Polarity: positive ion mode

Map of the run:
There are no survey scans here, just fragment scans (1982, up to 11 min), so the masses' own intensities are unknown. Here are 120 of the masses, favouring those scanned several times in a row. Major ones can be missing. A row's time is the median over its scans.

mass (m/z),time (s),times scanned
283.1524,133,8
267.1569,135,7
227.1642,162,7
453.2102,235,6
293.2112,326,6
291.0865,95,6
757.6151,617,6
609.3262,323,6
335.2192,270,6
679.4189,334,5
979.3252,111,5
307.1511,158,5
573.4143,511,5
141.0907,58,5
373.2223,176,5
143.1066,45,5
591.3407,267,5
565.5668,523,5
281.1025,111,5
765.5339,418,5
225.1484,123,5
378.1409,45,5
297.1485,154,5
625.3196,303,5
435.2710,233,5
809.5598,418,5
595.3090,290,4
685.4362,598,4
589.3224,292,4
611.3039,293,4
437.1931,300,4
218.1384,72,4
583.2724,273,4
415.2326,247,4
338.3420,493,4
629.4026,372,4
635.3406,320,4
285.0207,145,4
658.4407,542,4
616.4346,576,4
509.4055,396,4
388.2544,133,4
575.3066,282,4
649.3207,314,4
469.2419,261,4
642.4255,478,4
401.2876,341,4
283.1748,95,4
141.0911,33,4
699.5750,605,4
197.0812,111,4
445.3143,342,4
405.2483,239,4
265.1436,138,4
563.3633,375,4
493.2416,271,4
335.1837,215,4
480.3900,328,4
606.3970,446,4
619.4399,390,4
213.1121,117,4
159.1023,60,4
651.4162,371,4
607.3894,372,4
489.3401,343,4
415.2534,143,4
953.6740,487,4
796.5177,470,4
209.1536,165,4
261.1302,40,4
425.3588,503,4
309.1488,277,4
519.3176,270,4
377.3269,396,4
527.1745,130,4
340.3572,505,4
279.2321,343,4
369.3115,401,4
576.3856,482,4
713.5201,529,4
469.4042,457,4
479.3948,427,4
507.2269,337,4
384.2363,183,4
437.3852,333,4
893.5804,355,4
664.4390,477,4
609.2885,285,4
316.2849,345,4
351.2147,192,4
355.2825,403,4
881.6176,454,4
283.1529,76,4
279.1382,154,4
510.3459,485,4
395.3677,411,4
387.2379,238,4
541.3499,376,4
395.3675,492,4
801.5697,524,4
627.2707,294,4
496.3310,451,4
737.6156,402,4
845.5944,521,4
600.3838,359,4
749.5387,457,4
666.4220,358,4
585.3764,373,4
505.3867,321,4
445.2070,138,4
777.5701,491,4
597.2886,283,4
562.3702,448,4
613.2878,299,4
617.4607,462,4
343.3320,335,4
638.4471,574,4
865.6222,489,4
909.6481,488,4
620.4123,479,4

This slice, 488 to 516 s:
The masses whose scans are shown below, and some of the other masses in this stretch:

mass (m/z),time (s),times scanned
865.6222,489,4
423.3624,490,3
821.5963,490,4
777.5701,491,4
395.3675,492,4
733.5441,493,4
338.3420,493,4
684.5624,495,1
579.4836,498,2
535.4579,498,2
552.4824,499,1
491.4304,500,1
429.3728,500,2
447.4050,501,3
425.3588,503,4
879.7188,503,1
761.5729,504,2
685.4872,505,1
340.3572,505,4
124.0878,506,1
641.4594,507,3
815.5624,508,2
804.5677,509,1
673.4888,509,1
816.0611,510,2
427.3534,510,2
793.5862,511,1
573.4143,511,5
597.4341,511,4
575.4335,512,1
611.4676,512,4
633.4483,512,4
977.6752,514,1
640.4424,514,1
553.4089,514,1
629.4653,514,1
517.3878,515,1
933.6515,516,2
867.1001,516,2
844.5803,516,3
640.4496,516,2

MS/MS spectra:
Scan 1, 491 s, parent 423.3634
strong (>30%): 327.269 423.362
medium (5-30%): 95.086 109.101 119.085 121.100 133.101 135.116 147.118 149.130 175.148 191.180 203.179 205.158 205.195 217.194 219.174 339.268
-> Ion C30H47O+, likely [M+H]+ of C30H46O; structure open.
Peak assignments:
- 95.086: C7H11+
- 109.101: C8H13+
- 119.085: C9H11+
- 121.100: C9H13+
- 133.101: C10H13+
- 135.116: C10H15+
- 175.148: C13H19+
- 191.180: C14H23+
- 203.179: C15H23+
- 205.158: C14H21O+
- 205.195: C15H25+
- 219.174: C15H23O+
- 327.269: C23H35O+ (C7H12 lost)
- 339.268: C24H35O+ (C6H12 lost)
- 423.362: C30H47O+ precursor

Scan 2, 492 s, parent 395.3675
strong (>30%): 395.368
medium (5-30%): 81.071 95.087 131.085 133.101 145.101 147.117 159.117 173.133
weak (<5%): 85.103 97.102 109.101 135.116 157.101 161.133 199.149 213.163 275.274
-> Ion formula probably C29H47+. Likely class: Steroids and steroid derivatives.
Ranked candidates:
- 19% Ikshusterol, CCC(CCC(C)C1CCC2C3C(O)C=C4CC(O)CCC4(C)C3CCC12C)C(C)C as [M+H-2H2O]+
- 4% Stigmast-4-ene-3,6-diol, CCC(CCC(C)C1CCC2C3CC(O)C4=CC(O)CCC4(C)C3CCC12C)C(C)C as [M+H-2H2O]+
- 4% CCC(CCC(C)C1CCC2C3C=CC4=CC=CCC4(C)C3CCC12C)C(C)C as [M+H]+
- 73% other
Peak assignments:
- 97.102: C7H13+
- 109.101: C8H13+
- 131.085: C10H11+
- 133.101: C10H13+
- 135.116: C10H15+
- 145.101: C11H13+
- 147.117: C11H15+
- 157.101: C12H13+
- 159.117: C12H15+
- 161.133: C12H17+
- 173.133: C13H17+
- 213.163: C16H21+
- 275.274: C20H35+
- 395.368: C29H47+ precursor

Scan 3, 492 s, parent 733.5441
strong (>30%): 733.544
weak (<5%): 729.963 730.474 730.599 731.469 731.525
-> Ion formula probably C38H78NaO11+. Another ion of the same compound would help confirm this.

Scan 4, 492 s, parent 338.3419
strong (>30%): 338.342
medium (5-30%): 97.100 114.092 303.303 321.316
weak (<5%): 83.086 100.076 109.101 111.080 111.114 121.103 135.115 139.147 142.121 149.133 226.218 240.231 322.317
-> Composition C22H44NO+; not identified further. This scan alone may not settle the call.

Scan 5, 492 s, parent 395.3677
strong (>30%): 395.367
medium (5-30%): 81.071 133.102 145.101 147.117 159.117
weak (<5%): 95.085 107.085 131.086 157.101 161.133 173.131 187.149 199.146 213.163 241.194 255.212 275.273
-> Ion formula probably C29H47+. Likely class: Steroids and steroid derivatives.
Ranked candidates:
- 19% Ikshusterol, CCC(CCC(C)C1CCC2C3C(O)C=C4CC(O)CCC4(C)C3CCC12C)C(C)C as [M+H-2H2O]+
- 4% Stigmast-4-ene-3,6-diol, CCC(CCC(C)C1CCC2C3CC(O)C4=CC(O)CCC4(C)C3CCC12C)C(C)C as [M+H-2H2O]+
- 4% CCC(CCC(C)C1CCC2C3C=CC4=CC=CCC4(C)C3CCC12C)C(C)C as [M+H]+
- 73% other
Peak assignments:
- 95.085: C7H11+
- 107.085: C8H11+
- 131.086: C10H11+
- 133.102: C10H13+
- 145.101: C11H13+
- 147.117: C11H15+
- 157.101: C12H13+
- 159.117: C12H15+
- 173.131: C13H17+
- 213.163: C16H21+
- 241.194: C18H25+
- 275.273: C20H35+
- 395.367: C29H47+ precursor

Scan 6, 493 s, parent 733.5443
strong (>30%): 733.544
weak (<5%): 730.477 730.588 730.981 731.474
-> Ion formula probably C38H78NaO11+. Another ion of the same compound would help confirm this.

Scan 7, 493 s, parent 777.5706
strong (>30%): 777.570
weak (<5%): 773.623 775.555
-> Composition C40H82NaO12+; not identified further. Another ion of the same compound would help confirm this.

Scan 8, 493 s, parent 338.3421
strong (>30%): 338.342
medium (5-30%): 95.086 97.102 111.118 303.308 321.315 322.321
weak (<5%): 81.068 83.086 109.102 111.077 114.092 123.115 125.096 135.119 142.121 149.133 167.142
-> Likely the lipid FA 22:1 amide (C22H43NO, [M+H]+).

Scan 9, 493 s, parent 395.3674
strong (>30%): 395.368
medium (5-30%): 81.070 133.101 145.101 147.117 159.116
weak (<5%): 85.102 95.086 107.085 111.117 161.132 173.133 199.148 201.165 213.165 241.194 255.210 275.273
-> Ion formula probably C29H47+. Likely class: Steroids and steroid derivatives.
Ranked candidates:
- 19% Ikshusterol, CCC(CCC(C)C1CCC2C3C(O)C=C4CC(O)CCC4(C)C3CCC12C)C(C)C as [M+H-2H2O]+
- 4% Stigmast-4-ene-3,6-diol, CCC(CCC(C)C1CCC2C3CC(O)C4=CC(O)CCC4(C)C3CCC12C)C(C)C as [M+H-2H2O]+
- 4% CCC(CCC(C)C1CCC2C3C=CC4=CC=CCC4(C)C3CCC12C)C(C)C as [M+H]+
- 73% other
Peak assignments:
- 81.070: C6H9+
- 85.102: C6H13+
- 95.086: C7H11+
- 107.085: C8H11+
- 111.117: C8H15+
- 133.101: C10H13+
- 145.101: C11H13+
- 147.117: C11H15+
- 159.116: C12H15+
- 161.132: C12H17+
- 173.133: C13H17+
- 199.148: C15H19+
- 241.194: C18H25+
- 255.210: C19H27+
- 275.273: C20H35+
- 395.368: C29H47+ precursor

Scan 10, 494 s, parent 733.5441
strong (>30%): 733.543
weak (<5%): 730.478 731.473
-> Ion formula probably C38H78NaO11+. Another ion of the same compound would help confirm this.

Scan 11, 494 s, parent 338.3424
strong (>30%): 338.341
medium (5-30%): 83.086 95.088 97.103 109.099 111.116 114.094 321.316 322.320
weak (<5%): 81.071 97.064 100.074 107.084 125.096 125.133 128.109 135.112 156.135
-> Tentatively the lipid FA 22:1 amide (C22H43NO, [M+H]+).

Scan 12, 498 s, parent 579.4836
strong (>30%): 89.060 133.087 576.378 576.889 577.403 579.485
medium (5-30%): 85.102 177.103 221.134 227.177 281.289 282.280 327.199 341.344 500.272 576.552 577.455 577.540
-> Ion formula probably C32H67O8+.

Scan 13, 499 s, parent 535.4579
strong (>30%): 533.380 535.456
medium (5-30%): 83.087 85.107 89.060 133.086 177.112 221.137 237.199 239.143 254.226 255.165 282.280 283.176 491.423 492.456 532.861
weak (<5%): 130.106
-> Composition C30H63O7+; not identified further. This scan alone may not settle the call.

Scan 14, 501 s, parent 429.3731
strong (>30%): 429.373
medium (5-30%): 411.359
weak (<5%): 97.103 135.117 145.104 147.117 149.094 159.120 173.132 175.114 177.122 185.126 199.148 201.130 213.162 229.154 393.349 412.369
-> Composition C29H49O2+; not identified further.

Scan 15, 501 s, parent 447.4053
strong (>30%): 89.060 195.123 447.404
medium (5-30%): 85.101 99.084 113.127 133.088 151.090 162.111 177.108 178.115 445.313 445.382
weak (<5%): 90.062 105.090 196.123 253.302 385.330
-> Ion C26H55O5+, likely [M+H]+ of C26H54O5; structure open. This scan alone may not settle the call.
Ranked candidates for C26H54O5 [M+H]+:
- 28% 2-[2-[2-(2-octadecoxyethoxy)ethoxy]ethoxy]ethanol, CCCCCCCCCCCCCCCCCCOCCOCCOCCOCCO
- 4% 1-[2-[2-[2-(2-octoxyethoxy)ethoxy]ethoxy]ethoxy]decane, CCCCCCCCCCOCCOCCOCCOCCOCCCCCCCC
- 4% 1-[2-[2-[2-(2-hexoxyethoxy)ethoxy]ethoxy]ethoxy]dodecane, CCCCCCCCCCCCOCCOCCOCCOCCOCCCCCC
- 4% 1-[2-[2-[2-(2-pentoxyethoxy)ethoxy]ethoxy]ethoxy]tridecane, CCCCCCCCCCCCCOCCOCCOCCOCCOCCCCC
- 60% other
Peak assignments:
- 85.101: C6H13+
- 105.090: C5H13O2+
- 195.123: C8H19O5+
- 385.330: C23H45O4+
- 447.404: C26H55O5+ precursor

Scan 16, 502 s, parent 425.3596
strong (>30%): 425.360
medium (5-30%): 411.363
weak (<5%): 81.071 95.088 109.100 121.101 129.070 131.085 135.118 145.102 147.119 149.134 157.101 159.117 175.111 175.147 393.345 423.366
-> Composition C24H50NaO4+; not identified further. Another ion of the same compound would help confirm this.

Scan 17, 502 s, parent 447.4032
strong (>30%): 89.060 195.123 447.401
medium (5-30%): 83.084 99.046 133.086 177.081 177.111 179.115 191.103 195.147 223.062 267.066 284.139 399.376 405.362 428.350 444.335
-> Ion formula probably C26H55O5+. This scan alone may not settle the call.

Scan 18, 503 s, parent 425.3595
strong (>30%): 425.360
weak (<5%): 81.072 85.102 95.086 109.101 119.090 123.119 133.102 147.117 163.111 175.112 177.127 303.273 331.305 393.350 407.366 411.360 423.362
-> Composition C24H50NaO4+; not identified further. Another ion of the same compound would help confirm this.

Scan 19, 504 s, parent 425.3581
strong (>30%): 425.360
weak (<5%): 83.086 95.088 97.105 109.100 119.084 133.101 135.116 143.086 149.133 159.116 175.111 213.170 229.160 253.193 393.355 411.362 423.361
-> Low-mass fragments fit 159.116 C12H15+, 143.086 C11H11+, 135.116 C10H15+, 133.101 C10H13+, 83.086 C6H11+.

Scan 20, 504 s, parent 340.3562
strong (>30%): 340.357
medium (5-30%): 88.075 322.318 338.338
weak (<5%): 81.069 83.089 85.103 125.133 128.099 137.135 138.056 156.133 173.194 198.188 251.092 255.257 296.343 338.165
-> Composition C22H46NO+; not identified further. This scan alone may not settle the call.

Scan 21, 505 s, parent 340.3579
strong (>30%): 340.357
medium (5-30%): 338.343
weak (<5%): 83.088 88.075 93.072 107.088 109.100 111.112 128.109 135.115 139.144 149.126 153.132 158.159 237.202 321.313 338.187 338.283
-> Ion formula probably C22H46NO+.

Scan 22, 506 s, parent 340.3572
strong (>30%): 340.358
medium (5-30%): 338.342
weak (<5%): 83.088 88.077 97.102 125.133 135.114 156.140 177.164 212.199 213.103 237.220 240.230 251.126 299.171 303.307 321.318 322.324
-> Ion formula probably C22H46NO+. This scan alone may not settle the call.

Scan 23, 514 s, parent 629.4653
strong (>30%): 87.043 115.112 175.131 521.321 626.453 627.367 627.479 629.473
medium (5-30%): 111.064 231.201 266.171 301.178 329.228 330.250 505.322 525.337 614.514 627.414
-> Low-mass fragments fit 87.043 C4H7O2+.

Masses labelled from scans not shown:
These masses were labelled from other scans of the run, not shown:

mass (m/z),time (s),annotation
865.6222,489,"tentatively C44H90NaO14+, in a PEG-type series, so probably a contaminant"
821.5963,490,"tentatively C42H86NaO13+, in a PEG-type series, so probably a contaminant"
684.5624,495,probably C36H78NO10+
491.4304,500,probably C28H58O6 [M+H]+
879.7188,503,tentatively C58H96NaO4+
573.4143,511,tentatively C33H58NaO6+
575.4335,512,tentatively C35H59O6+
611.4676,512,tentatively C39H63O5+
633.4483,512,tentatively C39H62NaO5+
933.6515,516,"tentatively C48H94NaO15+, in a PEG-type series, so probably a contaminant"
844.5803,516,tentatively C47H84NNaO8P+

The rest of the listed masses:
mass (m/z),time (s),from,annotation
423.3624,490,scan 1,probably C30H46O [M+H]+
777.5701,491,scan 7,"probably C40H82NaO12+, in a PEG-type series, so probably a contaminant"
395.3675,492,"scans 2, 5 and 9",tentatively C29H47+
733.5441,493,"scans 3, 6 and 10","tentatively C38H78NaO11+, in a PEG-type series, so probably a contaminant"
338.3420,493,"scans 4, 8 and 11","likely FA 22:1 amide, C22H43NO [M+H]+, usually a lab contaminant"
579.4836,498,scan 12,tentatively C32H67O8+
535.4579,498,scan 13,probably C30H63O7+
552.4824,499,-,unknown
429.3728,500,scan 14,probably C29H49O2+
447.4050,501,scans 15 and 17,probably C26H54O5 [M+H]+
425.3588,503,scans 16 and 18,probably C24H50NaO4+
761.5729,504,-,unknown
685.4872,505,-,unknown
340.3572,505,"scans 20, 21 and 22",probably C22H46NO+
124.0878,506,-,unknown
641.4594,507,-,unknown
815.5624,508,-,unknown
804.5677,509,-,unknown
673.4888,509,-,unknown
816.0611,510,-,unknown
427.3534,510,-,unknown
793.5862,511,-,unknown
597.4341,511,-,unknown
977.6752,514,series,"likely an ethoxylated polymer, one of a series 44.026 Da apart in neutral mass"
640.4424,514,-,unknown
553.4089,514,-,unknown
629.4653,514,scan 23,unknown
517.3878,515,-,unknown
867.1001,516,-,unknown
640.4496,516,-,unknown